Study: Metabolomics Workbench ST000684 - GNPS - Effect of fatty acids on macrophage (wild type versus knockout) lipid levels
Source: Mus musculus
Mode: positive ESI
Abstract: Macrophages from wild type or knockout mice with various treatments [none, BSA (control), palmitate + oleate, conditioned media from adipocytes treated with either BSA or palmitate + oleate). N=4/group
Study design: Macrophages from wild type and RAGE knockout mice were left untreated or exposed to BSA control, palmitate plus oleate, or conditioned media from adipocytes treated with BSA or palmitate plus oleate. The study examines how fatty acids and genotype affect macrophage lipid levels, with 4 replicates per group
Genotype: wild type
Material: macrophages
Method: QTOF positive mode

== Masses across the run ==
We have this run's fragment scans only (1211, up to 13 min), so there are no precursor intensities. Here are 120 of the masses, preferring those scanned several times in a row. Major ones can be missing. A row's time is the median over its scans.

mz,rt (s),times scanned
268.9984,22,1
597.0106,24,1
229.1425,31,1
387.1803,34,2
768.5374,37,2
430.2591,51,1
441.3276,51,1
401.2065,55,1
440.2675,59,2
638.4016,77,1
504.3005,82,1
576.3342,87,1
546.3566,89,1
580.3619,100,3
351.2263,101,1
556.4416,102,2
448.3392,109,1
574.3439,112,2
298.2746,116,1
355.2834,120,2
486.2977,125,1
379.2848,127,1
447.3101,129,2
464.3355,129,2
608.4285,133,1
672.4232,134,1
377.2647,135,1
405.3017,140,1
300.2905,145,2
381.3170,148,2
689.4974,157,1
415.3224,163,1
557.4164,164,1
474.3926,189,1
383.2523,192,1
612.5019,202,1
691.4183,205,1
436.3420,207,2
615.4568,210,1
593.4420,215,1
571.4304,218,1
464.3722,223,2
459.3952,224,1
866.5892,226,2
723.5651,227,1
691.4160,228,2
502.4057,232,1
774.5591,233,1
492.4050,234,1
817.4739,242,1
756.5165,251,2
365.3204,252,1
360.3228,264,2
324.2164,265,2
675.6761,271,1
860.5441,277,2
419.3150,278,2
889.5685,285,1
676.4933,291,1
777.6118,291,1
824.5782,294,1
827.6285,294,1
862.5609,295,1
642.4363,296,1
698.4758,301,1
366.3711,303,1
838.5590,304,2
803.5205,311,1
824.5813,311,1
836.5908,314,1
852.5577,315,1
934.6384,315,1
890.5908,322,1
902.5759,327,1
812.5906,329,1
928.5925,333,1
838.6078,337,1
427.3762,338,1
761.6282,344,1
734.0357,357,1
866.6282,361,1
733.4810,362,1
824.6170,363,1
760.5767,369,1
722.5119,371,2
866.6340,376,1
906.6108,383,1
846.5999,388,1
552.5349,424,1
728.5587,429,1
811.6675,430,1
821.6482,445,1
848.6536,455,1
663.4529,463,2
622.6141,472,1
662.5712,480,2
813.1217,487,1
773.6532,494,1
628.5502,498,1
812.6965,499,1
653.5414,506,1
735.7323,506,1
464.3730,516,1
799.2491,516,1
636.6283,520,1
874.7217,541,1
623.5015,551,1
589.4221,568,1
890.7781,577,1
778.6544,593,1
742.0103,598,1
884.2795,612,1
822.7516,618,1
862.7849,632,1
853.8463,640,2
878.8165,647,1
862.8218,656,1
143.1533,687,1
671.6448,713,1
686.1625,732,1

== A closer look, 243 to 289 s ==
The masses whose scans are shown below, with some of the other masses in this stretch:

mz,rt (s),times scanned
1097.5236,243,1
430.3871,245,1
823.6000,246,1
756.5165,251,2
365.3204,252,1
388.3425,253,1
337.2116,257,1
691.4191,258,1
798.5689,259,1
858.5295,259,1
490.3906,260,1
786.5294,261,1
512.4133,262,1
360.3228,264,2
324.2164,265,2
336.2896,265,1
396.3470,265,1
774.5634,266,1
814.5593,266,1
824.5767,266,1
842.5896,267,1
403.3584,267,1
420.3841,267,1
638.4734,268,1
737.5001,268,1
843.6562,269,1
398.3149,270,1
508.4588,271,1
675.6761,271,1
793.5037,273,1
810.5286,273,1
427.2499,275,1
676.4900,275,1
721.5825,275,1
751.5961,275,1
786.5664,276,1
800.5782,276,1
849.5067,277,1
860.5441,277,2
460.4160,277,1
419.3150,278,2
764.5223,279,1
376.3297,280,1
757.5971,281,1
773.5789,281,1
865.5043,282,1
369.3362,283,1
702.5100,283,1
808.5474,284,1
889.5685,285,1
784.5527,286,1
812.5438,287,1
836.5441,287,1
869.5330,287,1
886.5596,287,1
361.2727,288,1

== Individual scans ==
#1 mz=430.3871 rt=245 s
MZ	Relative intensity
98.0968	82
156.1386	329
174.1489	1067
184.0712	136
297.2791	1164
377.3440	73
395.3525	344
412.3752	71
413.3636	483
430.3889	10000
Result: The ion is C25H52NO4+. (p = 1.00). Class: Fatty Acyls.
Fragment ions: 430.3889 C25H52NO4+ precursor; 413.3636 C25H49O4+ (loss of NH3); 395.3525 C25H47O3+ (loss of H2O + NH3); 297.2791 C19H37O2+; 174.1489 C9H20NO2+; 156.1386 C9H18NO+; 98.0968 C6H12N+

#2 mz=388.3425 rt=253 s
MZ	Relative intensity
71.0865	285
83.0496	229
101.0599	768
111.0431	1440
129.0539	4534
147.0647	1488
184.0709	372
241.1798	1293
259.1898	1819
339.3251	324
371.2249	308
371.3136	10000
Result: The ion is C22H46NO4+. (p = 1.00). Class: Fatty Acyls.
Fragment ions: 371.3136 C22H43O4+ (loss of NH3); 259.1898 C14H27O4+; 147.0647 C6H11O4+; 129.0539 C6H9O3+; 111.0431 C6H7O2+; 101.0599 C5H9O2+

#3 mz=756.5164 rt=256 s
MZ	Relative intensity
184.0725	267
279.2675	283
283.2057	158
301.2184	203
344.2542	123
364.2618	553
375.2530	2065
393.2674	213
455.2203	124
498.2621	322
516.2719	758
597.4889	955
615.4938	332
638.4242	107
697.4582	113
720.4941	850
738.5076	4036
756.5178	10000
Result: The ion is C41H75NO9P+. (p = 0.98). Class: Glycerophospholipids.
Fragment ions: 756.5178 C41H75NO9P+ precursor; 738.5076 C41H73NO8P+ (loss of H2O); 720.4941 C41H71NO7P+ (loss of 2 H2O); 615.4938 C39H67O5+; 597.4889 C39H65O4+; 516.2719 C25H43NO8P+; 498.2621 C25H41NO7P+; 375.2530 C23H35O4+; 279.2675 C19H35O+; 184.0725 C5H15NO4P+

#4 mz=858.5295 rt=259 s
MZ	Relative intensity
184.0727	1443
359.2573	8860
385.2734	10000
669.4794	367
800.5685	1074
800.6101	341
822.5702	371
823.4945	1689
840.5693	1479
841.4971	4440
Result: Tentative composition C48H77NO10P+.
Fragment ions: 841.4971 C48H74O10P+ (loss of NH3); 823.4945 C48H72O9P+ (loss of H2O + NH3); 359.2573 C23H35O3+; 184.0727 C5H15NO4P+

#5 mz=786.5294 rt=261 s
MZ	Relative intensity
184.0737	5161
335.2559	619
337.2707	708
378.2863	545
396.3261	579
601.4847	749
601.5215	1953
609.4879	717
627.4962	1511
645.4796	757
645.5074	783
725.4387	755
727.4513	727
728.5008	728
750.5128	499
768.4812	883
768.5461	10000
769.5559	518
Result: Tentative composition C42H77NO10P+.

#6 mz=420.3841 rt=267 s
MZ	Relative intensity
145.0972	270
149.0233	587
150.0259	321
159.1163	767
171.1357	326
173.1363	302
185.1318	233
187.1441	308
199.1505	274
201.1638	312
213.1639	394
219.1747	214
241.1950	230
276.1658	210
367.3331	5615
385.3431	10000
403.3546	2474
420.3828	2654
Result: The ion is C27H50NO2+. This ion alone may not settle the call.

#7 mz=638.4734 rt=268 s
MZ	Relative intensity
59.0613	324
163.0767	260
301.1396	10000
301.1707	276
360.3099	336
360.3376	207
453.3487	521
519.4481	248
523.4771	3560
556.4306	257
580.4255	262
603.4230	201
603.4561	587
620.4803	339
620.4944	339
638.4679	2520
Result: Likely formula C33H65O8P ([M+NH4]+, ion C33H69NO8P+). This scan alone may not settle the call. (p = 0.73).
Fragment ions: 638.4679 C33H69NO8P+ precursor; 301.1396 C11H26O7P+

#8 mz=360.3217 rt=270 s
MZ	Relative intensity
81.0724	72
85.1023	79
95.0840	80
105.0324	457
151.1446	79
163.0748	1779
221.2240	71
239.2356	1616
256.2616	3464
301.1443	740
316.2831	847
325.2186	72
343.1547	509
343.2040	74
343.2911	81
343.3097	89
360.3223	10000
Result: The ion is C22H43NNaO+. This ion alone may not settle the call.

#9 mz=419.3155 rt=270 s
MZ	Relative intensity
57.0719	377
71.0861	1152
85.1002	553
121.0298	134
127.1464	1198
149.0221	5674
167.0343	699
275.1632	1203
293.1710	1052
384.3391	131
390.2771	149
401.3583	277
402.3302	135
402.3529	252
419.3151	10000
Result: Tentative composition C26H43O4+. This ion alone may not settle the call.

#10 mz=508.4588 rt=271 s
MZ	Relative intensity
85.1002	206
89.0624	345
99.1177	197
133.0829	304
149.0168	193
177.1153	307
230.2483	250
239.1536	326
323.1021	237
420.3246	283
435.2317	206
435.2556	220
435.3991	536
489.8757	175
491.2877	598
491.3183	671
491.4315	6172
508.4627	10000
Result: Precursor loses NH3 to 491.4315. Ranked ion formulas (unconfirmed): C32H59N3Na+, score 0.74. The first would be C32H59N3 as [M+Na]+.

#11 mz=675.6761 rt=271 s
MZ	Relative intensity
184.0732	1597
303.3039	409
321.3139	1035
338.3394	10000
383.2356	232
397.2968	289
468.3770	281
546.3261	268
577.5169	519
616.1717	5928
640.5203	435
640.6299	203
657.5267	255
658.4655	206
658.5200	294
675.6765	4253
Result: The ion is C44H87N2O2+. (p = 0.98).
Fragment ions: 675.6765 C44H87N2O2+ precursor; 338.3394 C22H44NO+; 321.3139 C22H41O+; 303.3039 C22H39+

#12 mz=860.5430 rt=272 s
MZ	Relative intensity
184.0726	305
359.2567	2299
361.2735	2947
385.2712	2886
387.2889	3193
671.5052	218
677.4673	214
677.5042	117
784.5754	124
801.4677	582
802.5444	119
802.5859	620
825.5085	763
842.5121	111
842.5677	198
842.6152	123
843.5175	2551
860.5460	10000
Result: Likely formula C48H75O10P ([M+NH4]+, ion C48H79NO10P+). (p = 0.91). Class: Glycerophospholipids.
Fragment ions: 860.5460 C48H79NO10P+ precursor; 843.5175 C48H76O10P+ (loss of NH3); 825.5085 C48H74O9P+ (loss of H2O + NH3); 801.4677 C45H70O10P+ (loss of C3H9N); 677.4673 C43H66O4P+; 387.2889 C25H39O3+; 361.2735 C23H37O3+; 359.2567 C23H35O3+; 184.0726 C5H15NO4P+

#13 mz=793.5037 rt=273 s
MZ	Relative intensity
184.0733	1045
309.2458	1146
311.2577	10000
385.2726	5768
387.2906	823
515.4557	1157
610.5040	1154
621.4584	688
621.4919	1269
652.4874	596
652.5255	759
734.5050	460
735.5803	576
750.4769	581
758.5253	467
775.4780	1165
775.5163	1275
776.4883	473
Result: The ion is C44H74O10P+. (p = 0.98). Class: Glycerophospholipids.
Fragment ions: 515.4557 C31H64O3P+; 387.2906 C25H39O3+; 311.2577 C19H35O3+

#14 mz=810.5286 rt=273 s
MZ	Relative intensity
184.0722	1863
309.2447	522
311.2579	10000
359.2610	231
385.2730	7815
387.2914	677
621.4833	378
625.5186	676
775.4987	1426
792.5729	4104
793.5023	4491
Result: Likely formula C44H73O10P ([M+NH4]+, ion C44H77NO10P+). (p = 0.95). Class: Glycerophospholipids.
Fragment ions: 793.5023 C44H74O10P+ (loss of NH3); 311.2579 C19H35O3+; 184.0722 C5H15NO4P+

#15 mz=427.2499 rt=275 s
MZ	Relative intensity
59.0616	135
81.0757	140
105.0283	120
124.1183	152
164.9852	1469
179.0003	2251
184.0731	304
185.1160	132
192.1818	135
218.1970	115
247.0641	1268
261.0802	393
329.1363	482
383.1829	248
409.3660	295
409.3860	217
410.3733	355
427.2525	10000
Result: Ranked ion formulas (unconfirmed): C23H39O5S+, score 0.28.

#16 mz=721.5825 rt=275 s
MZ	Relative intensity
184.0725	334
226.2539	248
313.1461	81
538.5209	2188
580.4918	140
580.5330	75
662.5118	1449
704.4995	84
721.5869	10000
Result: Precursor loses C3H9N to 662.5118. Ranked ion formulas (unconfirmed): C39H82N2O7P+, score 0.16.

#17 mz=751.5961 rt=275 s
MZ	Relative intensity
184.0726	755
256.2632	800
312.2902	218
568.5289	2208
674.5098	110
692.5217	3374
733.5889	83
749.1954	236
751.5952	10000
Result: A weak lead: SM 35:0;O4, C40H83N2O8P, [M+H]+. (p = 0.57).
Fragment ions: 751.5952 C40H84N2O8P+ precursor; 692.5217 C37H75NO8P+ (loss of C3H9N); 568.5289 C35H70NO4+; 312.2902 C19H38NO2+; 256.2632 C16H34NO+; 184.0726 C5H15NO4P+

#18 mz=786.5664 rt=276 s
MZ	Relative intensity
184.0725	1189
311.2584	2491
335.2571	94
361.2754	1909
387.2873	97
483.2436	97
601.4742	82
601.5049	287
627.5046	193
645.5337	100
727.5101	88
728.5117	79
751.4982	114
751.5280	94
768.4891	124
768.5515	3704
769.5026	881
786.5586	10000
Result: Tentative composition C43H81NO9P+. This scan alone may not settle the call. (p = 0.68).
Fragment ions: 786.5586 C43H81NO9P+ precursor; 768.5515 C43H79NO8P+ (loss of H2O); 311.2584 C19H35O3+; 184.0725 C5H15NO4P+

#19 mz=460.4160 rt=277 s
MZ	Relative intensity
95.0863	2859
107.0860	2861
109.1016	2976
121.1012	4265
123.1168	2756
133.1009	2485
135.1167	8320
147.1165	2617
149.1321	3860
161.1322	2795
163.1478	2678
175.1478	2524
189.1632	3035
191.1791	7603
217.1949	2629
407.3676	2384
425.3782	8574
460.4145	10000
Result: Likely formula C30H50O2 ([M+NH4]+, ion C30H54NO2+). (p = 0.97).
Possible structures for C30H50O2 [M+NH4]+ (probability): diepoxysqualene, CC(=CCCC=C(C)CCC=C(C)CCC1OC1(C)C)CCC=C(C)CCC1OC1(C)C (21%); CC(=CCCC=C(C)CCC1OC1(C)C)CCC=C(C)CCC=C(C)CCC1OC1(C)C (4%); Lup-20(29)-ene-2alpha,3beta-diol, C=C(C)C1CCC2(C)CCC3(C)C(CCC4C5(C)CC(O)C(O)C(C)(C)C5CCC43C)C12 (3%); none of these (72%)
Fragment ions: 460.4145 C30H54NO2+ precursor; 425.3782 C30H49O+ (loss of H2O + NH3); 407.3676 C30H47+ (loss of 2 H2O + NH3); 217.1949 C16H25+; 191.1791 C14H23+; 189.1632 C14H21+; 175.1478 C13H19+; 163.1478 C12H19+; 161.1322 C12H17+; 149.1321 C11H17+; 147.1165 C11H15+; 135.1167 C10H15+; 133.1009 C10H13+; 123.1168 C9H15+; 121.1012 C9H13+; 109.1016 C8H13+; 107.0860 C8H11+; 95.0863 C7H11+

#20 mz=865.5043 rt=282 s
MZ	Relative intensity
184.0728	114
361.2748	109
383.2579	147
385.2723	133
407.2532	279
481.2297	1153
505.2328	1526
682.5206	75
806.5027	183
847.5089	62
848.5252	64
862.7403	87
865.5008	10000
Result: Tentative composition C48H75NaO10P+.
Fragment ions: 865.5008 C48H75NaO10P+ precursor; 481.2297 C23H39NaO7P+; 383.2579 C25H35O3+; 361.2748 C23H37O3+

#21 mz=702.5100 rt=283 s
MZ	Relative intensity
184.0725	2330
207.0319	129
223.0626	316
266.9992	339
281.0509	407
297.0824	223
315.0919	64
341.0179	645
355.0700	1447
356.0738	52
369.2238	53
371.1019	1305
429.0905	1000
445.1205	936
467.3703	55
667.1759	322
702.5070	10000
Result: phosphatidylcholine; PC 30:2; C38H72NO8P; [M+H]+.
Fragment ions: 702.5070 C38H73NO8P+ precursor; 223.0626 C14H9NO2+•; 184.0725 C5H15NO4P+

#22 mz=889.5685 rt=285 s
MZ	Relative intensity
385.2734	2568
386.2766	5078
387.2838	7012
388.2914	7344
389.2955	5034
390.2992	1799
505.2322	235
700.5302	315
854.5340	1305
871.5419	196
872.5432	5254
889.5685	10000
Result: Precursor loses NH3 to 872.5432, H2O + NH3 to 854.5340.

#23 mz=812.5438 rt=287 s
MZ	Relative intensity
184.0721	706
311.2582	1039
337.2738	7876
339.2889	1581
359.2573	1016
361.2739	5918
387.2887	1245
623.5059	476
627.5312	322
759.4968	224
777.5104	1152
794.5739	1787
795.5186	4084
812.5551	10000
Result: Tentative composition C44H79NO10P+.
Fragment ions: 795.5186 C44H76O10P+ (loss of NH3); 777.5104 C44H74O9P+ (loss of H2O + NH3); 627.5312 C41H71O4+; 387.2887 C25H39O3+; 361.2739 C23H37O3+; 359.2573 C23H35O3+; 339.2889 C21H39O3+; 337.2738 C21H37O3+; 311.2582 C19H35O3+; 184.0721 C5H15NO4P+

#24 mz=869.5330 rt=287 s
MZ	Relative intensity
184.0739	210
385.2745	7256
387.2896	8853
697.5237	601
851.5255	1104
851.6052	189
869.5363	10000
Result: Tentative composition C50H78O10P+.
Fragment ions: 869.5363 C50H78O10P+ precursor; 851.5255 C50H76O9P+ (loss of H2O); 387.2896 C25H39O3+; 385.2745 C25H37O3+

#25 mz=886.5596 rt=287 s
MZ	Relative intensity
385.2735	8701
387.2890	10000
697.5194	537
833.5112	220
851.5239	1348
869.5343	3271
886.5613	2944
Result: Likely formula C50H77O10P ([M+NH4]+, ion C50H81NO10P+). (p = 0.98). Class: Glycerophospholipids.
Fragment ions: 886.5613 C50H81NO10P+ precursor; 869.5343 C50H78O10P+ (loss of NH3); 851.5239 C50H76O9P+ (loss of H2O + NH3); 387.2890 C25H39O3+; 385.2735 C25H37O3+

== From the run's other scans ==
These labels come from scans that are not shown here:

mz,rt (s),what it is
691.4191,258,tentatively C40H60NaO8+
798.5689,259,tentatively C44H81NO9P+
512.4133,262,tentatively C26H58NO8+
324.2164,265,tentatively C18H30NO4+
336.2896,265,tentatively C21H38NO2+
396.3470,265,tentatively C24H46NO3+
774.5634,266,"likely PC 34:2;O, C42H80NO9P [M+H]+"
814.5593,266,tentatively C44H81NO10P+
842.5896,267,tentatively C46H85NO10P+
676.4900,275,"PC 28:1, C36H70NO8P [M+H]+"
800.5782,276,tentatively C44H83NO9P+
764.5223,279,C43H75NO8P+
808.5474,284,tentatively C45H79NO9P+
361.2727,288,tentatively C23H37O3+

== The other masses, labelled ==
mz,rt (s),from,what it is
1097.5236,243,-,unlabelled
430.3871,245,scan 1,C25H52NO4+
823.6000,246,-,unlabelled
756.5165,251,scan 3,C41H75NO9P+
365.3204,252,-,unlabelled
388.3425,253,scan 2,C22H46NO4+
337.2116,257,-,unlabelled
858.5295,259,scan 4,tentatively C48H77NO10P+
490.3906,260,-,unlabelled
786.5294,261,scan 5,tentatively C42H77NO10P+
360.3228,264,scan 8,probably C22H43NNaO+
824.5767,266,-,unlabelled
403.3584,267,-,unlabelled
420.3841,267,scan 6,probably C27H50NO2+
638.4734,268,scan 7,probably C33H65O8P [M+NH4]+
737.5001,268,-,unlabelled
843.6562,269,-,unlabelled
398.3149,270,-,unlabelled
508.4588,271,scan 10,unlabelled
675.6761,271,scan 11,C44H87N2O2+
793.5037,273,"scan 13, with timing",probably [M+H]+ of the molecule that gives 810.5286 (C44H73O10P)
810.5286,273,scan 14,probably C44H73O10P [M+NH4]+
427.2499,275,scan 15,unlabelled
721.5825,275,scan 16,unlabelled
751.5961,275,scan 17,"tentatively SM 35:0;O4, C40H83N2O8P [M+H]+"
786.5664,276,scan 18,tentatively C43H81NO9P+
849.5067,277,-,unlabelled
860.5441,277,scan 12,probably C48H75O10P [M+NH4]+
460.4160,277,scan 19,probably C30H50O2 [M+NH4]+
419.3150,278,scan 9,tentatively C26H43O4+
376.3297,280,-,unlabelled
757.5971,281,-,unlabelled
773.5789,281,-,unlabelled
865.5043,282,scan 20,tentatively C48H75NaO10P+
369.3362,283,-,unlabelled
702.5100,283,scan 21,"PC 30:2, C38H72NO8P [M+H]+"
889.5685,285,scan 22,unlabelled
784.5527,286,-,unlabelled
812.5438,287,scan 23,tentatively C44H79NO10P+
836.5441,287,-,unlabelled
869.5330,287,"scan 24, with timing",probably [M+H]+ of the molecule that gives 886.5596 (C50H77O10P)
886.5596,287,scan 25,probably C50H77O10P [M+NH4]+

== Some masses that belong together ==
- At 273 s, 2 masses probably come from one molecule, C44H73O10P: 810.5286 [M+NH4]+ and 793.5037 [M+H]+.
- At 287 s, 2 masses probably come from one molecule, C50H77O10P: 886.5596 [M+NH4]+ and 869.5330 [M+H]+.